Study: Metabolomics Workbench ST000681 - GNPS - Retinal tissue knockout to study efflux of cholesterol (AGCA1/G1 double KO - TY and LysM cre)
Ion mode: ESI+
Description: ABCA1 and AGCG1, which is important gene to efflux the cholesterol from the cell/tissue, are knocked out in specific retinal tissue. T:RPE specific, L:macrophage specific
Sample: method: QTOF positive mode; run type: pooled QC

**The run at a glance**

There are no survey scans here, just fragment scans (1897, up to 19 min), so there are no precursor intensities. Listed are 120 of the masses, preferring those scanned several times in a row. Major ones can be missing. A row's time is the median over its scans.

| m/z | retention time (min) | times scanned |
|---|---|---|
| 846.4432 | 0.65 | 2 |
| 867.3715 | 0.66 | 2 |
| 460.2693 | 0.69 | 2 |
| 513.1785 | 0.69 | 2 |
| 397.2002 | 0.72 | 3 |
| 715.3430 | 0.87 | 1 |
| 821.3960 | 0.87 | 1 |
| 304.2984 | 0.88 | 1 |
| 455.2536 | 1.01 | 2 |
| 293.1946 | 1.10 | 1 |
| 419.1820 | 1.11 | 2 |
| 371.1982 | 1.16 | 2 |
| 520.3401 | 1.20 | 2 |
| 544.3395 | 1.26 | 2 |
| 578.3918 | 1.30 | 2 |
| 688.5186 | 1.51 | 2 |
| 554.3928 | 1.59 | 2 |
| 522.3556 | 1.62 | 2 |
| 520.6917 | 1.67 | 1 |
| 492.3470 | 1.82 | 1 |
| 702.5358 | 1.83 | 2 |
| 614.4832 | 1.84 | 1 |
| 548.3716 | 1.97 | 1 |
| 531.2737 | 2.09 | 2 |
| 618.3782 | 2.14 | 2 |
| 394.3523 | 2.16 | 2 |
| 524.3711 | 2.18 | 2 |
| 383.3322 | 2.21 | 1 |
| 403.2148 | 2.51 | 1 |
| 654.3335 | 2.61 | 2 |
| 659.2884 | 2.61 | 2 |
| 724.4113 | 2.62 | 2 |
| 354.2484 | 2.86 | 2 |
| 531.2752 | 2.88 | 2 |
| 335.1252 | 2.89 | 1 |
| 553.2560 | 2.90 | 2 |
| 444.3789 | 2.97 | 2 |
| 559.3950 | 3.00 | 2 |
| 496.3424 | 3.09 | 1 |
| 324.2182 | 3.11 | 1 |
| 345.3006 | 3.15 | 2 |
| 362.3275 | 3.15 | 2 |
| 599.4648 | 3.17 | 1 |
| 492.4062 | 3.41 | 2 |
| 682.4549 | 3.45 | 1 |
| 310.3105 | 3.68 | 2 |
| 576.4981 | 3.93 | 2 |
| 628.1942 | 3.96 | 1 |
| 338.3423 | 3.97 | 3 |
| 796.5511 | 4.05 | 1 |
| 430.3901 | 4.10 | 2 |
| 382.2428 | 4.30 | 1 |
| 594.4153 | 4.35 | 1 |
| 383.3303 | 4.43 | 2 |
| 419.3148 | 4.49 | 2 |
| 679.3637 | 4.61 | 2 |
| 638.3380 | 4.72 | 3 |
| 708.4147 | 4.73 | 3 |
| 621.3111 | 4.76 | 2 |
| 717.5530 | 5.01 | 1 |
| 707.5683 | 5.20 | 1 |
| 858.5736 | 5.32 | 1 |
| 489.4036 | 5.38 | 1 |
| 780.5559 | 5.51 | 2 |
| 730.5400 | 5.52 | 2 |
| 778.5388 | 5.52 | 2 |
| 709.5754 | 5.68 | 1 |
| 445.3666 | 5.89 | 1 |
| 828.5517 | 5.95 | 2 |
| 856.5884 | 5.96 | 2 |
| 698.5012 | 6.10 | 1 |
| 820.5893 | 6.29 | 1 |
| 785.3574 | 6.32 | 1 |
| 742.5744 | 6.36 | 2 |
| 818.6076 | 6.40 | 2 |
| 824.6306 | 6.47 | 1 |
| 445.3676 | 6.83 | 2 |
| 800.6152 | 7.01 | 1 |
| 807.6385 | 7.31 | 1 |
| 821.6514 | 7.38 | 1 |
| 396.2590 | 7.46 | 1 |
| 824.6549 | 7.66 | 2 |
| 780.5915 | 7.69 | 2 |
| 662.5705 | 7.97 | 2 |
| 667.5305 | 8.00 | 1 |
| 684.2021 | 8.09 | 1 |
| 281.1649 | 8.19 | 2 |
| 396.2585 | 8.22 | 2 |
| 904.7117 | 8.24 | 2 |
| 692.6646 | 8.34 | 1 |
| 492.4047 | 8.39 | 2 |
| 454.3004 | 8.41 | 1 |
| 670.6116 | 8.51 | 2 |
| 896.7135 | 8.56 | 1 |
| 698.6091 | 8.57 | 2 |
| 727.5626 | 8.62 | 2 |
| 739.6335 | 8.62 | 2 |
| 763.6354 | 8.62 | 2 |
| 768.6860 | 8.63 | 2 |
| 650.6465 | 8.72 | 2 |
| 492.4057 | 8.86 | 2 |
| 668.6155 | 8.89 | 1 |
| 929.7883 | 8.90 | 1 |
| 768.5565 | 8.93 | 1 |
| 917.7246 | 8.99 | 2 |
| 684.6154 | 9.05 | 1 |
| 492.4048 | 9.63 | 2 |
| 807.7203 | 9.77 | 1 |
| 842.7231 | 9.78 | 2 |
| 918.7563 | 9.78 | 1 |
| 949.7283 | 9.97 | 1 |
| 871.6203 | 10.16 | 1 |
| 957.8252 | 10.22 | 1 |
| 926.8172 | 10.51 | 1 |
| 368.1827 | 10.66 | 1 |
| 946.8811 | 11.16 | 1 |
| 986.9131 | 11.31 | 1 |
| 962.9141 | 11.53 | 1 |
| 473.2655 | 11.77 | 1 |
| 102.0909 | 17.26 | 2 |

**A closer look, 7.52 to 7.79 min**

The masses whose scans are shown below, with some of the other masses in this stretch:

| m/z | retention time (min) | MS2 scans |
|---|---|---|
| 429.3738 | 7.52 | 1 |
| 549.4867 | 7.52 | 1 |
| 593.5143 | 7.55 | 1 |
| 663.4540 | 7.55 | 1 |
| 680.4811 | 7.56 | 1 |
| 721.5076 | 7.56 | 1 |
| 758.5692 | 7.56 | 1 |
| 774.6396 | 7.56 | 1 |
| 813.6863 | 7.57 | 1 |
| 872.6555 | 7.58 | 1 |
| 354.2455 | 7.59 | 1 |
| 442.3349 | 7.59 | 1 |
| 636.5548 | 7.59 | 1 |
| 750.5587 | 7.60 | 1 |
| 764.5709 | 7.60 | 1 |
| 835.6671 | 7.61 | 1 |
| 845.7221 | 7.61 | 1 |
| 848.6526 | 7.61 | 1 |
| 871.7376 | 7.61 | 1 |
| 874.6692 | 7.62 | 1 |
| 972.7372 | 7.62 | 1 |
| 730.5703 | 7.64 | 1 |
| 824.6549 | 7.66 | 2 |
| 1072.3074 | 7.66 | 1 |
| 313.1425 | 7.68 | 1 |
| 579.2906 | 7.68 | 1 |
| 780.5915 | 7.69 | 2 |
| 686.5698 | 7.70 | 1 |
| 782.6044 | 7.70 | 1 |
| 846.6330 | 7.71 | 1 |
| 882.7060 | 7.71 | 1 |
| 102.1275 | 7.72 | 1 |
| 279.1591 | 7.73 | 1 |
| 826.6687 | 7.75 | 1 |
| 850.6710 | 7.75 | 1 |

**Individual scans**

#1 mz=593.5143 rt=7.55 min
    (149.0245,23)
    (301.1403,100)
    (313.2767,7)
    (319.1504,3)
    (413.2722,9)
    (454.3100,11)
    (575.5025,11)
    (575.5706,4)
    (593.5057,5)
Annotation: The ion is C37H69O5+. This scan alone may not settle the call. Some main peaks are unassigned, so the spectrum may be mixed.

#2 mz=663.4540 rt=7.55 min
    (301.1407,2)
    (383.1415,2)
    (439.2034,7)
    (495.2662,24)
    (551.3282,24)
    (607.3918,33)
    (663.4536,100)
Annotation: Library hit: Tris(2,4-di-tert-butylphenyl)phosphate; C42H63O4P; [M+H]+; CC(C)(C)c1ccc(OP(=O)(Oc2ccc(C(C)(C)C)cc2C(C)(C)C)Oc2ccc(C(C)(C)C)cc2C(C)(C)C)c(C(C)(C)C)c1.
Peaks: 383.1415 C22H24O4P+; 439.2034 C26H32O4P+; 495.2662 C30H40O4P+; 551.3282 C34H48O4P+; 607.3918 C38H56O4P+ loss of C4H8; 663.4536 C42H64O4P+ precursor

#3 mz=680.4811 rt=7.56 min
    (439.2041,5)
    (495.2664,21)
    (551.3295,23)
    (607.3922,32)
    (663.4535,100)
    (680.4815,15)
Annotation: Comes out with scan 2, and together they fit one molecule, C42H63O4P, as [M+H]+ there and [M+NH4]+ here. [M+NH4]+ of C42H63O4P, probably Tris(2,4-di-tert-butylphenyl)phosphate, CC(C)(C)c1ccc(OP(=O)(Oc2ccc(C(C)(C)C)cc2C(C)(C)C)Oc2ccc(C(C)(C)C)cc2C(C)(C)C)c(C(C)(C)C)c1. Estimated probability 0.73.
Peaks: 439.2041 C26H32O4P+; 495.2664 C30H40O4P+; 551.3295 C34H48O4P+; 607.3922 C38H56O4P+ loss of C4H11N; 663.4535 C42H64O4P+ loss of NH3; 680.4815 C42H67NO4P+ precursor
Chance of each structure for C42H63O4P [M+NH4]+: Tris(2,4-di-tert-butylphenyl)phosphate, CC(C)(C)c1ccc(OP(=O)(Oc2ccc(C(C)(C)C)cc2C(C)(C)C)Oc2ccc(C(C)(C)C)cc2C(C)(C)C)c(C(C)(C)C)c1 (0.73); tris(3,5-ditert-butylphenyl) phosphate, CC(C)(C)c1cc(OP(=O)(Oc2cc(C(C)(C)C)cc(C(C)(C)C)c2)Oc2cc(C(C)(C)C)cc(C(C)(C)C)c2)cc(C(C)(C)C)c1 (0.04); other (0.23)

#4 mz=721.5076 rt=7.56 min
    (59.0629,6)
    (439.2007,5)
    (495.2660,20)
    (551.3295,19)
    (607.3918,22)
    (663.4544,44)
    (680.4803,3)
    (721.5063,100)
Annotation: Ion formula probably C44H70N2O4P+. This ion alone may not settle the call. Estimated probability 0.88.
Peaks: 439.2007 C26H32O4P+; 495.2660 C30H40O4P+; 551.3295 C34H48O4P+; 607.3918 C38H56O4P+; 663.4544 C42H64O4P+ loss of C2H6N2; 680.4803 C42H67NO4P+ loss of C2H3N; 721.5063 C44H70N2O4P+ precursor

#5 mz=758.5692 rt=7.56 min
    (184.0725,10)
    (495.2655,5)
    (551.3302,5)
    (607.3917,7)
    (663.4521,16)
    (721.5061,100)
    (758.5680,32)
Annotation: Ion formula probably C42H81NO8P+. Some main peaks are unassigned, so the spectrum may be mixed.

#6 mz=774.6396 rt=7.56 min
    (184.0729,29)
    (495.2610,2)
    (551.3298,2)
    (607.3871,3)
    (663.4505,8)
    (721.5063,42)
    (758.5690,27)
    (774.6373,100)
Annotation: Level 3: PC O-36:1 | C44H88NO7P | [M+H]+. Only the total of carbons and double bonds is known.
Peaks: 184.0729 C5H15NO4P+; 774.6373 C44H89NO7P+ precursor

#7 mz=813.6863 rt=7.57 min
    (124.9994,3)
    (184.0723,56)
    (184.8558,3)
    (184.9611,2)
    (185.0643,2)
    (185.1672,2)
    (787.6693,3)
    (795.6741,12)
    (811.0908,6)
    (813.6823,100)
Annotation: [M+H]+ of SM 42:2;O2, C47H93N2O6P (rule-based lipid annotation).
Peaks: 124.9994 C2H6O4P+; 184.0723 C5H15NO4P+; 787.6693 C45H92N2O6P+ loss of C2H2; 795.6741 C47H92N2O5P+ loss of H2O; 813.6823 C47H94N2O6P+ precursor

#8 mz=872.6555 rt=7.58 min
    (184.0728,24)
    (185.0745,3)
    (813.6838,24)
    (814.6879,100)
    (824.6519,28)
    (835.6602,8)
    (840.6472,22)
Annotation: Ion formula probably C50H92NNaO7P+. Some main peaks are unassigned, so the spectrum may be mixed.

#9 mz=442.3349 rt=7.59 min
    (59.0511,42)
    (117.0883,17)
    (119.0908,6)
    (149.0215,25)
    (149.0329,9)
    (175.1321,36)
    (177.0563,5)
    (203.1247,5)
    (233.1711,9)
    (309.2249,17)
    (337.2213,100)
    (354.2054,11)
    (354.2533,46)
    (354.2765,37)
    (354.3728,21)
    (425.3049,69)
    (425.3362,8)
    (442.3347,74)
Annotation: Ion formula probably C21H48NO8+. This scan alone may not settle the call. Some main peaks are unassigned, so the spectrum may be mixed.

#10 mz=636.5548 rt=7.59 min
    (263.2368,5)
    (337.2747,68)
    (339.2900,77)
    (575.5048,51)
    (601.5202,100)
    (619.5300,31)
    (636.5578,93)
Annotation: Level 3: DG 18:1_18:2 | C39H70O5 | [M+NH4]+.
Peaks: 263.2368 C18H31O+; 337.2747 C21H37O3+; 339.2900 C21H39O3+; 575.5048 C37H67O4+ loss of C2H7NO; 601.5202 C39H69O4+ loss of H2O + NH3; 619.5300 C39H71O5+ loss of NH3; 636.5578 C39H74NO5+ precursor

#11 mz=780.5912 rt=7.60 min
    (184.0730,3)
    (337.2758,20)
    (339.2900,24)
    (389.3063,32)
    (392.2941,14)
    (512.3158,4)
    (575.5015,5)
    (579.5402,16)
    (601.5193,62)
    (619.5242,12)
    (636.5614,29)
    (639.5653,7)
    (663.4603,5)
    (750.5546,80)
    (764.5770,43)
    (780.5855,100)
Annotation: Ion C45H83NO7P+, likely [M+H]+ of C45H82NO7P; structure open. Estimated probability 0.85. Likely class: Glycerophospholipids. This scan alone may not settle the call.
Peaks: 337.2758 C24H35N+•; 339.2900 C21H39O3+; 389.3063 C25H41O3+; 512.3158 C27H47NO6P+; 575.5015 C37H67O4+; 601.5193 C39H69O4+; 750.5546 C44H79O7P+•; 780.5855 C45H83NO7P+ precursor

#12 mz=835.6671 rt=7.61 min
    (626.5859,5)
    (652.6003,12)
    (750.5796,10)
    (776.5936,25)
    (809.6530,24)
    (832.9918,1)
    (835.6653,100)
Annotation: Comes out with scan 7, and the two masses fit one molecule, C47H93N2O6P, as [M+H]+ there and [M+Na]+ here. The ion is then C47H93N2NaO6P+.
Peaks: 776.5936 C44H84NNaO6P+ loss of C3H9N; 835.6653 C47H93N2NaO6P+ precursor

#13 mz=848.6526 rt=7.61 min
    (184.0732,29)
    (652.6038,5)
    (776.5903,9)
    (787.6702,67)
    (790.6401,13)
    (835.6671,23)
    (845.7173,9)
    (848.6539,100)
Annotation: Ion formula probably C50H91NO7P+.

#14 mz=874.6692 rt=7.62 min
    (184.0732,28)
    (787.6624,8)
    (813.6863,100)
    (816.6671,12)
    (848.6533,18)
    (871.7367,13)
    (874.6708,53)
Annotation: Ion formula probably C52H93NO7P+.

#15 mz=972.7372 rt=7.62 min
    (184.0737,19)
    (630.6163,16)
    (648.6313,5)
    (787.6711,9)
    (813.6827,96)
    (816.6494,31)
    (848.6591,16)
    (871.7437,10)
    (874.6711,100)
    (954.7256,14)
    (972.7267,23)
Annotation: Probably Hex2Cer 42:2;O2, C54H101NO13, as [M+H]+. Estimated probability 0.87.
Peaks: 630.6163 C42H80NO2+; 648.6313 C42H82NO3+; 813.6827 C48H93O9+; 954.7256 C54H100NO12+ loss of H2O; 972.7267 C54H102NO13+ precursor

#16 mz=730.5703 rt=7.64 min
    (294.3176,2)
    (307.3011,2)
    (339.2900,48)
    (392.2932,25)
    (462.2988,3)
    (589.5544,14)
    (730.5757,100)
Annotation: Tentatively the lipid PE O-36:2 (C41H80NO7P, [M+H]+). Estimated probability 0.55.
Peaks: 339.2900 C21H39O3+; 462.2988 C23H45NO6P+; 589.5544 C39H73O3+; 730.5757 C41H81NO7P+ precursor

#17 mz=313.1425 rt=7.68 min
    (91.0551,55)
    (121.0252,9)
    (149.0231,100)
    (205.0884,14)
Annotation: Ion formula probably C19H21O4+. This scan alone may not settle the call. Estimated probability 0.51.
Peaks: 91.0551 C7H7+; 149.0231 C8H5O3+
Chance of each structure for C19H20O4 [M+H]+: Benzyl butyl phthalate, CCCCOC(=O)c1ccccc1C(=O)OCc1ccccc1 (0.17); 1-O-butyl 2-O-(3-methylphenyl) benzene-1,2-dicarboxylate, CCCCOC(=O)c1ccccc1C(=O)Oc1cccc(C)c1 (0.03); other (0.80)

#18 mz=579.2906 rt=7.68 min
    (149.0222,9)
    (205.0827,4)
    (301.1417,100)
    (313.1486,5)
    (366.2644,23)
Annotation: Ion formula probably C32H44NaO8+. This scan alone may not settle the call. Estimated probability 0.81.
Peaks: 149.0222 C8H5O3+; 205.0827 C10H14NaO3+

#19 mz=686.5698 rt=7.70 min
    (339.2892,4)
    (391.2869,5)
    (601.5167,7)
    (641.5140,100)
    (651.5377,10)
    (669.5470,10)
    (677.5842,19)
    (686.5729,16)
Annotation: Ion formula probably C43H76NO5+.
Peaks: 339.2892 C21H39O3+; 601.5167 C39H69O4+ loss of C4H7NO; 641.5140 C41H69O5+ loss of C2H7N; 669.5470 C43H73O5+ loss of NH3; 686.5729 C43H76NO5+ precursor

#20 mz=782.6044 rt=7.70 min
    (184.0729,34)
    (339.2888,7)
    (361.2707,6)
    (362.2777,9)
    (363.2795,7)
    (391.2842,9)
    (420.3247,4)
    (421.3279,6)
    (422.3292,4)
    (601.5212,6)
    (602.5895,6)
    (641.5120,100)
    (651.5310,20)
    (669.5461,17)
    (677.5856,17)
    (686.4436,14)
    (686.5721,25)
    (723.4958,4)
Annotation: Ion formula probably C45H85NO7P+. This ion alone may not settle the call. Estimated probability 0.72.
Peaks: 184.0729 C5H15NO4P+; 339.2888 C21H39O3+; 391.2842 C24H39O4+; 677.5856 C39H82O6P+

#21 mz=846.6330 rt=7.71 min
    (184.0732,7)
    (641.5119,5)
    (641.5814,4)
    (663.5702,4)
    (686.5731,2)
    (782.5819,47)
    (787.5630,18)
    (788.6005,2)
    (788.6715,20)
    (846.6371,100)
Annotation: Probably PC O-40:4, C48H90NO7P, as [M+Na]+. This ion alone may not settle the call. Estimated probability 0.77.
Peaks: 641.5814 C41H78NaO3+; 787.5630 C45H81NaO7P+ loss of C3H9N; 846.6371 C48H90NNaO7P+ precursor

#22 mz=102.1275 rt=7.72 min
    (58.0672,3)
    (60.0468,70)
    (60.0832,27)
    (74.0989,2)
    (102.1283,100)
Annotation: Ion formula probably C6H16N+.

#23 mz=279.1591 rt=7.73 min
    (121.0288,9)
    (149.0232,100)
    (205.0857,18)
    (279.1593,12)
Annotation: Tentatively Dibutyl phthalate, CCCCOC(=O)c1ccccc1C(=O)OCCCC or a related isomer (C16H22O4, [M+H]+). Estimated probability 0.52.
Peaks: 121.0288 C7H5O2+; 149.0232 C8H5O3+; 205.0857 C12H13O3+ loss of C4H10O; 279.1593 C16H23O4+ precursor

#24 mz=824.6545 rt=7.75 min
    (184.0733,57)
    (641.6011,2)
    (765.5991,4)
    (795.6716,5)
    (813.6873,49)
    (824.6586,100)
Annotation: ether phosphatidylcholine; PC O-40:4; C48H90NO7P; [M+H]+.
Peaks: 184.0733 C5H15NO4P+; 824.6586 C48H91NO7P+ precursor

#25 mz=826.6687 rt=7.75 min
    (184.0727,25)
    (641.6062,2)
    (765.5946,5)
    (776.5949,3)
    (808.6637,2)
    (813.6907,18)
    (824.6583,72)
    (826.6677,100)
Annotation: Ion formula probably C48H93NO7P+.

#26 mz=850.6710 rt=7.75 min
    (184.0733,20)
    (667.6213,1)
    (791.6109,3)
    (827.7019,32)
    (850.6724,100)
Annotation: [M+H]+ of PC O-42:5, C50H92NO7P (rule-based lipid annotation).
Peaks: 184.0733 C5H15NO4P+; 850.6724 C50H93NO7P+ precursor

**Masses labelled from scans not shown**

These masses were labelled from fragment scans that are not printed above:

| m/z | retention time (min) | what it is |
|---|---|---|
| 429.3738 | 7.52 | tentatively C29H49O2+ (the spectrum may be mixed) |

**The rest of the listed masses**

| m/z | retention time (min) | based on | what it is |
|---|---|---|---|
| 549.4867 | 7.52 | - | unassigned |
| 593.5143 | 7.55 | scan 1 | probably C37H69O5+ (the spectrum may be mixed) |
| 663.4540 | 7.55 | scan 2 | putatively Tris(2,4-di-tert-butylphenyl)phosphate, C42H63O4P [M+H]+, usually a lab contaminant |
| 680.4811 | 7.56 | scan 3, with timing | probably [M+NH4]+ of the molecule that gives 663.4540 (putatively Tris(2,4-di-tert-butylphenyl)phosphate), usually a lab contaminant |
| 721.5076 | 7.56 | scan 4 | tentatively C44H70N2O4P+ |
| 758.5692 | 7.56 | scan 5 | tentatively C42H81NO8P+ (the spectrum may be mixed) |
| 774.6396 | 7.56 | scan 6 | PC O-36:1, C44H88NO7P [M+H]+ |
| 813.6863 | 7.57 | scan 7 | SM 42:2;O2, C47H93N2O6P [M+H]+ |
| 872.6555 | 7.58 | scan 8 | tentatively C50H92NNaO7P+ (the spectrum may be mixed) |
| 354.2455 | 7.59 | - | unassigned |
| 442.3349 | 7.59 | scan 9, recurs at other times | tentatively C21H48NO8+ (the spectrum may be mixed) (perhaps background, or a peak's tail) |
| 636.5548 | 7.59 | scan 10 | DG 18:1_18:2, C39H70O5 [M+NH4]+ |
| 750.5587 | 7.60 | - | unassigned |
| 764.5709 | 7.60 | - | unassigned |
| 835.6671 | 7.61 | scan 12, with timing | probably [M+Na]+ of the molecule that gives 813.6863 (SM 42:2;O2) |
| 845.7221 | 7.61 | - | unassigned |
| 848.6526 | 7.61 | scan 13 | tentatively C50H91NO7P+ |
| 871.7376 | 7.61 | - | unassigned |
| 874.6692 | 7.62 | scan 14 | tentatively C52H93NO7P+ |
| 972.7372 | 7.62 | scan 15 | likely Hex2Cer 42:2;O2, C54H101NO13 [M+H]+ |
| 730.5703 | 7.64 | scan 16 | tentatively PE O-36:2, C41H80NO7P [M+H]+ |
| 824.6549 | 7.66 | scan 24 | PC O-40:4, C48H90NO7P [M+H]+ |
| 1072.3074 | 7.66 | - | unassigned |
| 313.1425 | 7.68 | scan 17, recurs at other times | tentatively C19H21O4+ (perhaps background, or a peak's tail) |
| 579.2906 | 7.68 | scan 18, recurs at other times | tentatively C32H44NaO8+ (perhaps background, or a peak's tail) |
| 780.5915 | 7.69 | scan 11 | probably C45H82NO7P [M+H]+ |
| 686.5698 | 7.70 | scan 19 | tentatively C43H76NO5+ |
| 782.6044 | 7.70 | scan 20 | tentatively C45H85NO7P+ |
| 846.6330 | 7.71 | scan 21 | likely PC O-40:4, C48H90NO7P [M+Na]+ |
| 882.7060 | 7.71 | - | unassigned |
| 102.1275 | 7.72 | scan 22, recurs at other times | tentatively C6H16N+ (perhaps background, or a peak's tail) |
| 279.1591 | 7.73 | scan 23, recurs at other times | tentatively Dibutyl phthalate or an isomer, C16H22O4 [M+H]+, usually a lab contaminant (perhaps background, or a peak's tail) |
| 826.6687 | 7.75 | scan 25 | tentatively C48H93NO7P+ |
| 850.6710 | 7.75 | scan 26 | PC O-42:5, C50H92NO7P [M+H]+ |

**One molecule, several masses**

- At 7.55 min, 2 masses probably come from one molecule, putatively Tris(2,4-di-tert-butylphenyl)phosphate (C42H63O4P), usually a lab contaminant: 663.4540 [M+H]+ and 680.4811 [M+NH4]+.
- At 7.57 min, 2 masses probably come from one molecule, SM 42:2;O2 (C47H93N2O6P): 813.6863 [M+H]+ and 835.6671 [M+Na]+.